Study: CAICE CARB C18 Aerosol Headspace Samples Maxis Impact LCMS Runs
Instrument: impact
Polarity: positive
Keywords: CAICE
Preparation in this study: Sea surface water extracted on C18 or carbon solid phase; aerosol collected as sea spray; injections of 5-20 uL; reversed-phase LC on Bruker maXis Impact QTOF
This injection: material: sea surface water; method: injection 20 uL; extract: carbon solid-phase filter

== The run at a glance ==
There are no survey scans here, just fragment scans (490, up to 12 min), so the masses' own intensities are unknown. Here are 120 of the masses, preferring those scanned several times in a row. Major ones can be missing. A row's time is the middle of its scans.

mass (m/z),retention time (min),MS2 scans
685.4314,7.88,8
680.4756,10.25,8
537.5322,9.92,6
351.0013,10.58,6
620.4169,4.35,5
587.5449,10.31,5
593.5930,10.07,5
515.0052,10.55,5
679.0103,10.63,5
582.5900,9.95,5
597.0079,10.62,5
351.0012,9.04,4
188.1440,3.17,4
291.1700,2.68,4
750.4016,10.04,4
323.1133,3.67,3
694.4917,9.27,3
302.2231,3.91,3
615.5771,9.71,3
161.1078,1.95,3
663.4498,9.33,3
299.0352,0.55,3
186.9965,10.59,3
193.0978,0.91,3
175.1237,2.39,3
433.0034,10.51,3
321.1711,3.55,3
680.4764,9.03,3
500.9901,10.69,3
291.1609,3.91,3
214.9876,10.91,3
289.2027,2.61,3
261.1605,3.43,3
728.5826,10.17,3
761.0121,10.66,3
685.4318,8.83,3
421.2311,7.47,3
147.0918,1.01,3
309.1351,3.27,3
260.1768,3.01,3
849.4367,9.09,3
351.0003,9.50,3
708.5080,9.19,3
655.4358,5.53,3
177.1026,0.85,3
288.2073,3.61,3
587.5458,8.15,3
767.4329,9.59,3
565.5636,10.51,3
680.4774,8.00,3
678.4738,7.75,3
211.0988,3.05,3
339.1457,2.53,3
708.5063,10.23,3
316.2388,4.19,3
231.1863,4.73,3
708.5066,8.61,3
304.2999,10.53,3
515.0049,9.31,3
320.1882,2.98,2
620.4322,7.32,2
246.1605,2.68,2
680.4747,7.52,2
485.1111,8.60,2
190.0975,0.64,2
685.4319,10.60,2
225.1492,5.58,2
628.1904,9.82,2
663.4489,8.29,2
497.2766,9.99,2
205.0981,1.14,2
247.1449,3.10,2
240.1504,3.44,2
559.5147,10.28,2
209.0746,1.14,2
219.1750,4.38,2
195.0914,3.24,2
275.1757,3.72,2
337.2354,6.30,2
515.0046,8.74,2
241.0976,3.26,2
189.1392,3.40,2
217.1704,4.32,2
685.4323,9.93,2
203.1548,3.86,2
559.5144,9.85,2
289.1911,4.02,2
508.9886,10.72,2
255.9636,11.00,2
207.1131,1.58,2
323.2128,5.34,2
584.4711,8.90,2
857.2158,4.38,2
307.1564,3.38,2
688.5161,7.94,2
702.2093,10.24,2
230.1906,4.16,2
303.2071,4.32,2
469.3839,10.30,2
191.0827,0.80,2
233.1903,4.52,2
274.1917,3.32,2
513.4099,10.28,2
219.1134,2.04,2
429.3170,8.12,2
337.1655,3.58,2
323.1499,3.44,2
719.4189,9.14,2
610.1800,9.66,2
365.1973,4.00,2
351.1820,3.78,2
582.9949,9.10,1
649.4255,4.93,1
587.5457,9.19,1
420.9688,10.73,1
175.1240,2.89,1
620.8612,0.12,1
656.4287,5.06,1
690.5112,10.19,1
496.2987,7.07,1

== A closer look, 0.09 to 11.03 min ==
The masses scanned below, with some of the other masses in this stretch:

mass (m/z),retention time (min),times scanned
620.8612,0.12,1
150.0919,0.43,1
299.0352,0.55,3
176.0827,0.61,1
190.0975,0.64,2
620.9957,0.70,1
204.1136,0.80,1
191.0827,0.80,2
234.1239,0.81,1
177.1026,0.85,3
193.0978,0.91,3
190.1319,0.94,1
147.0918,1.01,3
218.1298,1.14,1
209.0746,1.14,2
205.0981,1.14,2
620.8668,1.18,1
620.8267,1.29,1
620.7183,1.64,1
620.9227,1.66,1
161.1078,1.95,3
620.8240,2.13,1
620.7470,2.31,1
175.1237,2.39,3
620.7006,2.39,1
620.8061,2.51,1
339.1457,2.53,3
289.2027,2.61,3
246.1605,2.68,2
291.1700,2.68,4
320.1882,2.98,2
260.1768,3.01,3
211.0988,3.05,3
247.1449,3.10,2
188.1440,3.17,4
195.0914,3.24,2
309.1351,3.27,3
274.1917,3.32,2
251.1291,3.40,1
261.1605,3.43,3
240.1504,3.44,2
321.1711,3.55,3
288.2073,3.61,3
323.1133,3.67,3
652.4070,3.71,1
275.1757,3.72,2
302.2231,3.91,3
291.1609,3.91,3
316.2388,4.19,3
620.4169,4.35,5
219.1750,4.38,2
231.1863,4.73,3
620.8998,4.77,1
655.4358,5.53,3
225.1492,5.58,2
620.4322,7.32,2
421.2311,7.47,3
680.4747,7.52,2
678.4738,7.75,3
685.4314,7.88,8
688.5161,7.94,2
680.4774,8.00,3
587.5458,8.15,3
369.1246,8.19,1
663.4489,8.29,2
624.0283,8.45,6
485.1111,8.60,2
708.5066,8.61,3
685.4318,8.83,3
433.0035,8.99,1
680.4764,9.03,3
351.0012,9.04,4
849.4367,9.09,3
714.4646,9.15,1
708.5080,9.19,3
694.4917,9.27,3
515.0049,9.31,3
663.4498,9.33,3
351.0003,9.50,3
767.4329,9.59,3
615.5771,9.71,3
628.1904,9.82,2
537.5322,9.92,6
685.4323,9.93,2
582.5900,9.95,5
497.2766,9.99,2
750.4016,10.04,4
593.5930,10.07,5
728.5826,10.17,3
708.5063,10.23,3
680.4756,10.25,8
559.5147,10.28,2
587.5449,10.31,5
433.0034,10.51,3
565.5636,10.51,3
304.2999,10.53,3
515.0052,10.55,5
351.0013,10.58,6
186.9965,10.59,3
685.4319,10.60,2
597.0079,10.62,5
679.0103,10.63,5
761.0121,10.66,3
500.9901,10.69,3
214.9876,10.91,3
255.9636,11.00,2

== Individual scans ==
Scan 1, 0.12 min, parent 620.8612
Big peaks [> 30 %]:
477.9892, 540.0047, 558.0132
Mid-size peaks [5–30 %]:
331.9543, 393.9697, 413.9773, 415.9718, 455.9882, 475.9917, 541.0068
Likely inorganic or metal-containing ion.

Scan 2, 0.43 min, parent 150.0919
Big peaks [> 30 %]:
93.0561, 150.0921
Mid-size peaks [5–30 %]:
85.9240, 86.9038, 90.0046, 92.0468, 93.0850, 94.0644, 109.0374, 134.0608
C9H12NO+; most likely C9H11NO as [M+H]+. No structure assigned. Class: Pyridines and derivatives.
Structure candidates for C9H11NO [M+H]+, most likely first:
  34% 4`-Methylacetanilide, CC(=O)Nc1ccc(C)cc1
  66% other
Peak assignments:
  94.0644: C6H8N+ (loss of C3H4O)
  134.0608: C8H8NO+ (loss of CH4)
  150.0921: C9H12NO+ (precursor)

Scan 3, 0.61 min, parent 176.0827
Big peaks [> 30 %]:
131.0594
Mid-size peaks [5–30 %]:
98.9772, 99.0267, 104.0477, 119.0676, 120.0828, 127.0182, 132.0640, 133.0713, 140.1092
C9H10N3O+; most likely C9H9N3O as [M+H]+. No structure assigned. A better scan would help confirm this.
Structure candidates for C9H9N3O [M+H]+, most likely first:
  41% N-(1H-benzimidazol-2-ylmethyl)formamide, O=CNCc1nc2ccccc2[nH]1
  4% N-(2H-quinazolin-3-yl)formamide, O=CNN1C=c2ccccc2=NC1
  55% other
Peak assignments:
  104.0477: C7H6N+ (loss of C2H4N2O)
  131.0594: C8H7N2+ (loss of CH3NO)

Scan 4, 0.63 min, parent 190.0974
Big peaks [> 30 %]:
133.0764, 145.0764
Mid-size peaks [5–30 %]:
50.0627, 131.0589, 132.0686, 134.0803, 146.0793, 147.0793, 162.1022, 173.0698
C10H12N3O+; most likely C10H11N3O as [M+H]+. No structure assigned.
Peak assignments:
  131.0589: C8H7N2+ (loss of C2H5NO)
  133.0764: C8H9N2+ (loss of C2H3NO)
  145.0764: C9H9N2+ (loss of CH3NO)
  162.1022: C9H12N3+ (loss of CO)
  173.0698: C10H9N2O+ (loss of NH3)

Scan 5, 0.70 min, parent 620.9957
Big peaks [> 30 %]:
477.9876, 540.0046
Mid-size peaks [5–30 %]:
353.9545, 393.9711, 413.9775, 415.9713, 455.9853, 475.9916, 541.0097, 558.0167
Likely inorganic or metal-containing ion.

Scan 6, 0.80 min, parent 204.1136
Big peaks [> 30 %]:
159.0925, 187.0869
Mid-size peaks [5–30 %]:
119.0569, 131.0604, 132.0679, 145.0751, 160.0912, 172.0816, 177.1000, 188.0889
C11H14N3O+; most likely C11H13N3O as [M+H]+. No structure assigned. A better scan would help confirm this.
Peak assignments:
  131.0604: C8H7N2+ (loss of C3H7NO)
  145.0751: C9H9N2+ (loss of C2H5NO)
  159.0925: C10H11N2+ (loss of CH3NO)
  187.0869: C11H11N2O+ (loss of NH3)

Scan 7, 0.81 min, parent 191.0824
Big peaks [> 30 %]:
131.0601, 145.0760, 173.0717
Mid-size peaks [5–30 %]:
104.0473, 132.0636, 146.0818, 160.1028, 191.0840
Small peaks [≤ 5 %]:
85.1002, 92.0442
Procodazole, O=C(O)CCc1nc2ccccc2[nH]1; C10H10N2O2, [M+H]+. No standard was run. Class: Benzimidazoles.
Structure candidates for C10H10N2O2 [M+H]+, most likely first:
  99% Procodazole, O=C(O)CCc1nc2ccccc2[nH]1
  1% other
Peak assignments:
  131.0601: C8H7N2+ (piece *Cc1nc2ccccc2[nH]1)
  145.0760: C9H9N2+ (loss of CH2O2)
  173.0717: C10H9N2O+ (loss of H2O)

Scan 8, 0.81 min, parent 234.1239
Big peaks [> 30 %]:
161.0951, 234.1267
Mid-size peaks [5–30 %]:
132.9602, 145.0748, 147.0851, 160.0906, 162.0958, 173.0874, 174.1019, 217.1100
Best ion formula, uncertain: C12H16N3O2+.

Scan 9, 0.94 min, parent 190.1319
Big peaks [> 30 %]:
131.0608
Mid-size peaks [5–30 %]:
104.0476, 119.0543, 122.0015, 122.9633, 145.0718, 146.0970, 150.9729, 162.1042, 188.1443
Best ion formula, uncertain: C11H16N3+. A better scan would help confirm this.
Peak assignments:
  104.0476: C7H6N+ (loss of C4H10N2)
  131.0608: C8H7N2+ (loss of C3H9N)
  146.0970: C10H12N+ (loss of CH4N2)
  162.1042: C9H12N3+ (loss of C2H4)

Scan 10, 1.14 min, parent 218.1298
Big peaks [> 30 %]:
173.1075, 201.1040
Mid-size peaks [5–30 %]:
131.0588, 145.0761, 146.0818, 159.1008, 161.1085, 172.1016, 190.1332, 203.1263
C12H16N3O+; most likely C12H15N3O as [M+H]+. No structure assigned. A better scan would help confirm this.
Peak assignments:
  131.0588: C8H7N2+ (loss of C4H9NO)
  145.0761: C9H9N2+ (loss of C3H7NO)
  161.1085: C10H13N2+ (loss of C2H3NO)
  173.1075: C11H13N2+ (loss of CH3NO)
  190.1332: C11H16N3+ (loss of CO)
  201.1040: C12H13N2O+ (loss of NH3)

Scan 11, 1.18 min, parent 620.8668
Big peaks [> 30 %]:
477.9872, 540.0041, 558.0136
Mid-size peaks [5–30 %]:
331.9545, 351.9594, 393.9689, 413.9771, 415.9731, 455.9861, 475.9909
Likely inorganic or metal-containing ion.

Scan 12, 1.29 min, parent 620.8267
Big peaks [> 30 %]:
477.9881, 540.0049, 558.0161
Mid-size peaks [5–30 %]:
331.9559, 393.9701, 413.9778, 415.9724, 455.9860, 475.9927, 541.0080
Likely inorganic or metal-containing ion.

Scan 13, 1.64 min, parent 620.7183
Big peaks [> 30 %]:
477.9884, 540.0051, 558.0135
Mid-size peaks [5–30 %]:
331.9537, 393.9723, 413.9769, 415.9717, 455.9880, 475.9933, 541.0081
Likely inorganic or metal-containing ion.

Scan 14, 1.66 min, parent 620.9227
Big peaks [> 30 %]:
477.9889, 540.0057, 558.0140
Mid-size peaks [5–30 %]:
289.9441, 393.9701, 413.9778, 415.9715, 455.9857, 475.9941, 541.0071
Likely inorganic or metal-containing ion.

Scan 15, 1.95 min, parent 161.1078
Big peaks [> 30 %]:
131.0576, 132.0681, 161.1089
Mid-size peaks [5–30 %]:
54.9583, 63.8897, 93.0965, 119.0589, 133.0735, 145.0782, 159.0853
[M+H]+ of C10H12N2, probably 2-propyl-1H-benzimidazole, CCCc1nc2ccccc2[nH]1. A better scan would help confirm this.
Structure candidates for C10H12N2 [M+H]+, most likely first:
  76% 2-propyl-1H-benzimidazole, CCCc1nc2ccccc2[nH]1
  24% other
Peak assignments:
  119.0589: C7H7N2+ (loss of C3H6)
  161.1089: C10H13N2+ (precursor)

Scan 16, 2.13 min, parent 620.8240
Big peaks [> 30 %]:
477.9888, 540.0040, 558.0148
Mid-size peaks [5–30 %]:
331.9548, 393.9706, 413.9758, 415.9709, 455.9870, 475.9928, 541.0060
Likely inorganic or metal-containing ion.

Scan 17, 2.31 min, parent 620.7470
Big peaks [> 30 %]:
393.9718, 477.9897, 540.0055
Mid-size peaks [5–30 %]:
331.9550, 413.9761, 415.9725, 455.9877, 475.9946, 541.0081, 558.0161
Likely inorganic or metal-containing ion.

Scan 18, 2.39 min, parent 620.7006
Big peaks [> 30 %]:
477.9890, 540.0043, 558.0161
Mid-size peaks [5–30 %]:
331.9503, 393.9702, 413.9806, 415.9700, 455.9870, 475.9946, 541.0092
Likely inorganic or metal-containing ion.

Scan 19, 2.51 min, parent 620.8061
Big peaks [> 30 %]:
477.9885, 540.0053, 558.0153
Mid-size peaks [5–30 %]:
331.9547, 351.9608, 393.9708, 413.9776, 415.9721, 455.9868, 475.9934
Likely inorganic or metal-containing ion.

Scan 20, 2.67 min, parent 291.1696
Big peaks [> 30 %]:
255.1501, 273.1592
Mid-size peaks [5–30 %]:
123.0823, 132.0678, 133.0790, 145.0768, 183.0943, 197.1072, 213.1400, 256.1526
C16H23N2O3+; most likely C16H22N2O3 as [M+H]+. No structure assigned.
Peak assignments:
  123.0823: C8H11O+
  145.0768: C9H9N2+
  197.1072: C13H13N2+
  213.1400: C14H17N2+ (loss of C2H6O3)
  255.1501: C16H19N2O+ (loss of 2 H2O)
  273.1592: C16H21N2O2+ (loss of H2O)

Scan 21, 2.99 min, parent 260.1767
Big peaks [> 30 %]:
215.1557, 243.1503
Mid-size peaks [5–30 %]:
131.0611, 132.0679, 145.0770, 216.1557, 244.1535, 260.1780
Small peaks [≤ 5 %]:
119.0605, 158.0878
C15H22N3O+; most likely C15H21N3O as [M+H]+. No structure assigned.
Structure candidates for C15H21N3O [M+H]+, most likely first:
  18% NC(=O)CCCCCCCc1nc2ccccc2[nH]1 (in silico)
  82% other
Peak assignments:
  119.0605: C7H7N2+
  131.0611: C8H7N2+
  145.0770: C9H9N2+
  215.1557: C14H19N2+ (loss of CH3NO)
  243.1503: C15H19N2O+ (loss of NH3)
  260.1780: C15H22N3O+ (precursor)

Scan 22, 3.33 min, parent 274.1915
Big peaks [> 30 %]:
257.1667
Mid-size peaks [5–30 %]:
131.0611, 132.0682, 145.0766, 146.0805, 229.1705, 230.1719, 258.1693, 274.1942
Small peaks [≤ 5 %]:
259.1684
Best ion formula, uncertain: C16H24N3O+.
Structure candidates for C16H23N3O [M+H]+, most likely first:
  16% NC(=O)CCCCCCCCc1nc2ccccc2[nH]1 (in silico)
  84% other
Peak assignments:
  131.0611: C8H7N2+
  145.0766: C9H9N2+
  229.1705: C15H21N2+ (loss of CH3NO)
  257.1667: C16H21N2O+ (loss of NH3)
  274.1942: C16H24N3O+ (precursor)

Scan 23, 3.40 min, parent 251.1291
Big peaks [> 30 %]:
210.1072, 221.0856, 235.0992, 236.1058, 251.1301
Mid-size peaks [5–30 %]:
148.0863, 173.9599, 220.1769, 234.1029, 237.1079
C15H15N4+; most likely C15H14N4 as [M+H]+. No structure assigned. A better scan would help confirm this.
Peak assignments:
  148.0863: C8H10N3+
  234.1029: C15H12N3+ (loss of NH3)
  235.0992: C14H11N4+ (loss of CH4)
  251.1301: C15H15N4+ (precursor)

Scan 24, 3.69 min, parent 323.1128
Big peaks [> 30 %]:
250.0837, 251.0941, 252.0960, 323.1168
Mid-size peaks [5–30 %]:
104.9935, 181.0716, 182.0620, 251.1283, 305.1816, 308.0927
Unassigned.

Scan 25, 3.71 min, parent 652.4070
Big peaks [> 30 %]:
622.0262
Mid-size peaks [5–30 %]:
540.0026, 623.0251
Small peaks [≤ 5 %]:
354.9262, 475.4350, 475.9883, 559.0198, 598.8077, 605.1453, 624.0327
Best ion formula, uncertain: C28H62NO15+. A better scan would help confirm this. Much of the strong signal is not assigned to this ion.

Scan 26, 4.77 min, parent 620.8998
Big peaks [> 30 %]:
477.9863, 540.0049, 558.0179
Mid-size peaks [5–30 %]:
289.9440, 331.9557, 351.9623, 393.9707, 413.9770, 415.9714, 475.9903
Likely inorganic or metal-containing ion.

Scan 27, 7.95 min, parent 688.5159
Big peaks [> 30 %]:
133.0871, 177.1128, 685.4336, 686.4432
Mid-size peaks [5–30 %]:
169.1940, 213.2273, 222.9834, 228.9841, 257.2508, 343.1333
Best ion formula, uncertain: C34H74NO12+. Much of the strong signal is not assigned to this ion.

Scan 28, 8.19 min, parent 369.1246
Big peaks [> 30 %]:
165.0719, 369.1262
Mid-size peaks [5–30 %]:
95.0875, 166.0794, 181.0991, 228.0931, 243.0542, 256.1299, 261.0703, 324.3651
C21H22O4P+; most likely C21H21O4P as [M+H]+. No structure assigned.

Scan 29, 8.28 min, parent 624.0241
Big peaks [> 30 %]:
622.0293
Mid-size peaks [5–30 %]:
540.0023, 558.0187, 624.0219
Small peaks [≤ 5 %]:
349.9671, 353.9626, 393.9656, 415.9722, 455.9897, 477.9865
Likely inorganic or metal-containing ion. A better scan would help confirm this.

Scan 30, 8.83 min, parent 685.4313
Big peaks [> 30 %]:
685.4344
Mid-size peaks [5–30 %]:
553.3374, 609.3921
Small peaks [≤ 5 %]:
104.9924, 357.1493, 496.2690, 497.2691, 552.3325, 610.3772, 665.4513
Best ion formula, uncertain: C42H63NaO4P+. Another ion of the same compound would help confirm this.

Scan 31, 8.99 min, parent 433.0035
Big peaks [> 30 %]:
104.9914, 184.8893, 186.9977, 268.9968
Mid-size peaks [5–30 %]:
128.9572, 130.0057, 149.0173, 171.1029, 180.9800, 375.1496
Likely salt cluster ion: C10H15O10Na6+. A better scan would help confirm this.

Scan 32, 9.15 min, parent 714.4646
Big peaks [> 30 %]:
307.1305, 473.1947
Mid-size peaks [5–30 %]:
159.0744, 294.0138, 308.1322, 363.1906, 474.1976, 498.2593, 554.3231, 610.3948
[M+NH4]+ of C40H60N2O8; a weak lead is Antioxidant 697, CC(C)(C)c1cc(CCC(=O)OCCNC(=O)C(=O)NCCOC(=O)CCc2cc(C(C)(C)C)c(O)c(C(C)(C)C)c2)cc(C(C)(C)C)c1O or something close to it.
Structure candidates for C40H60N2O8 [M+NH4]+, most likely first:
  43% Antioxidant 697, CC(C)(C)c1cc(CCC(=O)OCCNC(=O)C(=O)NCCOC(=O)CCc2cc(C(C)(C)C)c(O)c(C(C)(C)C)c2)cc(C(C)(C)C)c1O
  57% other
Peak assignments:
  363.1906: C19H27N2O5+
  473.1947: C24H29N2O8+
  498.2593: C27H36N3O6+
  554.3231: C31H44N3O6+
  610.3948: C39H52N3O3+

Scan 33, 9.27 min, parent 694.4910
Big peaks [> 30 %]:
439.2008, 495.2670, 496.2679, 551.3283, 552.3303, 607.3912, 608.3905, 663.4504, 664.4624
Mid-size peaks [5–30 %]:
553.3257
Neutral losses: CH5N to 663.4504. Formula candidates: C36H72NO9S+, score 0.10.

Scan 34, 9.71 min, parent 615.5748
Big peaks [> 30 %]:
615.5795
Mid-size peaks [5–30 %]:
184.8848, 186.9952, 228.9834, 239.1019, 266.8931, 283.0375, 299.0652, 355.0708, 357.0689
Best ion formula, uncertain: C38H76N2NaO2+. Another ion of the same compound would help confirm this. Much of the strong signal is not assigned to this ion.

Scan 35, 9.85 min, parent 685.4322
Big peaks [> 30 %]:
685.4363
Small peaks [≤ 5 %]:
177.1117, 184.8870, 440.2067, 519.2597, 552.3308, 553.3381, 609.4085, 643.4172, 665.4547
Best ion formula, uncertain: C42H63NaO4P+. Another ion of the same compound would help confirm this.

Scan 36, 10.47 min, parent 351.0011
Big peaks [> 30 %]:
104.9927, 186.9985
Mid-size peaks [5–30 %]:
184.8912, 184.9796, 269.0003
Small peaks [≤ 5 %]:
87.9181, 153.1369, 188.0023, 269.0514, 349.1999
Likely salt cluster ion: C8H12O8Na5+. A better scan would help confirm this.

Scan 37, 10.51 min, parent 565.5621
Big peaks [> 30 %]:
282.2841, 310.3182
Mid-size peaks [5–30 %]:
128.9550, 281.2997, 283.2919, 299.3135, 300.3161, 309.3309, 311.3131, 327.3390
Best ion formula, uncertain: C36H73N2O2+. A better scan would help confirm this. Much of the strong signal is not assigned to this ion.

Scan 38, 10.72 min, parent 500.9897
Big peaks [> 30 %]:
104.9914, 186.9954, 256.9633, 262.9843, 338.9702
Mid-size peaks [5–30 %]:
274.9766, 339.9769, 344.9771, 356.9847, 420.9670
Formula candidates: C17H13N2O12S2+, score 0.12.

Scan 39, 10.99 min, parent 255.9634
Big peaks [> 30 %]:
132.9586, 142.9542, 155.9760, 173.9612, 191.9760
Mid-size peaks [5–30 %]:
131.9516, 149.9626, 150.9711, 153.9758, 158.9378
Unassigned.

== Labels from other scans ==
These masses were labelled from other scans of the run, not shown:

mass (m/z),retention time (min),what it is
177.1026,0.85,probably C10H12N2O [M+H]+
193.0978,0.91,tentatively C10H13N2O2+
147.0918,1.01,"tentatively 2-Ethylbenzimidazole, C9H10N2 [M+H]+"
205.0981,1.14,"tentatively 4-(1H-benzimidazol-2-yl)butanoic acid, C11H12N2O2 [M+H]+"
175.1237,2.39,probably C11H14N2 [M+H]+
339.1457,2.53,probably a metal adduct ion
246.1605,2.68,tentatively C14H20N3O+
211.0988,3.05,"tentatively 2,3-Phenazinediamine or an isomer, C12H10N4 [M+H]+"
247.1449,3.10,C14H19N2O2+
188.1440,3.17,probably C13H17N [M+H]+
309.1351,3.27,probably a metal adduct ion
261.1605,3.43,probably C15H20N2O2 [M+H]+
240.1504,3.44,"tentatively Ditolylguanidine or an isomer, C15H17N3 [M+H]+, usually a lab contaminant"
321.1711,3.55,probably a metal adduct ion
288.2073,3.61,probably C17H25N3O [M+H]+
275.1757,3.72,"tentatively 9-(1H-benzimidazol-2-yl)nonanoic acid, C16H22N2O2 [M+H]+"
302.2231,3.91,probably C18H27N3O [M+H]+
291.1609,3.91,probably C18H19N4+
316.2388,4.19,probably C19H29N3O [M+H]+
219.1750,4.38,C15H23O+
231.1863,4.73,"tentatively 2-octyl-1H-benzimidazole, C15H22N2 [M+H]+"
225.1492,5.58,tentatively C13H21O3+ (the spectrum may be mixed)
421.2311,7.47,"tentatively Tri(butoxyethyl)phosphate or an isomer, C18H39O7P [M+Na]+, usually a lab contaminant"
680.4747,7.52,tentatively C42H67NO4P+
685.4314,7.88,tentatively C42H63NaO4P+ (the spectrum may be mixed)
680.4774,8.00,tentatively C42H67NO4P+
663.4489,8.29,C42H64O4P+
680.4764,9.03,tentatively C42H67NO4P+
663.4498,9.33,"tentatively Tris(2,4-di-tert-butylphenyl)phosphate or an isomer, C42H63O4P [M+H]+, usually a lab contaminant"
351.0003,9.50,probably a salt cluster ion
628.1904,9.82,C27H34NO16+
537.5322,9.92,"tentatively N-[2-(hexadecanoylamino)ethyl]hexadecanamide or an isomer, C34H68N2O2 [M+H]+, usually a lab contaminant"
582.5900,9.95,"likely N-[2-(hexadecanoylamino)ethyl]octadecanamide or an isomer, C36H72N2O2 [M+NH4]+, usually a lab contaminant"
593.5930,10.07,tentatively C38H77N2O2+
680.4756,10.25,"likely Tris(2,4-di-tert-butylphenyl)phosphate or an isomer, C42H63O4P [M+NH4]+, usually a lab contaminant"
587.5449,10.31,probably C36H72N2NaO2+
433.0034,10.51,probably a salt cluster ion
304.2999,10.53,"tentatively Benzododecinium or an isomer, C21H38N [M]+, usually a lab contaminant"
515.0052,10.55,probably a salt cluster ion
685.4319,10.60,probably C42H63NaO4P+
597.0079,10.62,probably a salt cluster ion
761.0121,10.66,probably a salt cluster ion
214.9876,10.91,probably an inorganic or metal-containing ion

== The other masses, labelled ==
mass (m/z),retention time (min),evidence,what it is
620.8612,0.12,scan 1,probably an inorganic or metal-containing ion
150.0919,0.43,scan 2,probably C9H11NO [M+H]+
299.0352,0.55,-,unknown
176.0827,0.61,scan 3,probably C9H9N3O [M+H]+
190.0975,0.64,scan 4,probably C10H11N3O [M+H]+
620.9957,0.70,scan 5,probably an inorganic or metal-containing ion
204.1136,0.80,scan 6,probably C11H13N3O [M+H]+
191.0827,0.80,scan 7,"Procodazole, C10H10N2O2 [M+H]+"
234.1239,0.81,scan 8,tentatively C12H16N3O2+
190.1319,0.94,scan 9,tentatively C11H16N3+
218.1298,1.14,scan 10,probably C12H15N3O [M+H]+
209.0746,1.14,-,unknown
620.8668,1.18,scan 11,probably an inorganic or metal-containing ion
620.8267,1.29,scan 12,probably an inorganic or metal-containing ion
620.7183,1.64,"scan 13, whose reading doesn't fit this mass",unknown
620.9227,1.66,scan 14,probably an inorganic or metal-containing ion
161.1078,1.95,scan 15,"likely 2-propyl-1H-benzimidazole, C10H12N2 [M+H]+"
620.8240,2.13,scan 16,probably an inorganic or metal-containing ion
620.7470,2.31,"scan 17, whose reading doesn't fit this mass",unknown
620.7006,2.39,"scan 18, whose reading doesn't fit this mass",unknown
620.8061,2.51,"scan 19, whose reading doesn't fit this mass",unknown
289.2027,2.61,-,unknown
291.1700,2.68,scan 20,probably C16H22N2O3 [M+H]+
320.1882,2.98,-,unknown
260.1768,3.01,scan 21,probably C15H21N3O [M+H]+
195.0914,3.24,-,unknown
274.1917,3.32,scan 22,tentatively C16H24N3O+
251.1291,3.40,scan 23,probably C15H14N4 [M+H]+
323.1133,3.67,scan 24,unknown
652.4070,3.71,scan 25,tentatively C28H62NO15+ (the spectrum may be mixed)
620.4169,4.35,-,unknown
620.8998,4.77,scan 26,probably an inorganic or metal-containing ion
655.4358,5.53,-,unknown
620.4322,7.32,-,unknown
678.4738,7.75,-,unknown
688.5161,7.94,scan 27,tentatively C34H74NO12+ (the spectrum may be mixed)
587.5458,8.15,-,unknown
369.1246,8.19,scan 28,probably C21H21O4P [M+H]+
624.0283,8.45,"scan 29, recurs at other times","probably an inorganic or metal-containing ion (perhaps background, or a peak's tail)"
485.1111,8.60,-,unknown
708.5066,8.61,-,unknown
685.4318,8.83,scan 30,tentatively C42H63NaO4P+
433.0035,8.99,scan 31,probably a salt cluster ion
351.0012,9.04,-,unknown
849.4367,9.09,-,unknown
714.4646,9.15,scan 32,"tentatively Antioxidant 697 or an isomer, C40H60N2O8 [M+NH4]+, usually a lab contaminant"
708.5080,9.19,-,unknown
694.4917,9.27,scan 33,unknown
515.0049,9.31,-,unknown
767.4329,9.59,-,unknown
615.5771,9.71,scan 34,tentatively C38H76N2NaO2+ (the spectrum may be mixed)
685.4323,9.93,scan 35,tentatively C42H63NaO4P+
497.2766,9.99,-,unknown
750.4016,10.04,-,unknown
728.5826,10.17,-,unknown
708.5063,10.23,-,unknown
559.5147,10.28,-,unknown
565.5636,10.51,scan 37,tentatively C36H73N2O2+ (the spectrum may be mixed)
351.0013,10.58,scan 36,probably a salt cluster ion
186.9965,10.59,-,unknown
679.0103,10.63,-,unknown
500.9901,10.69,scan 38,unknown
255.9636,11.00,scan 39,unknown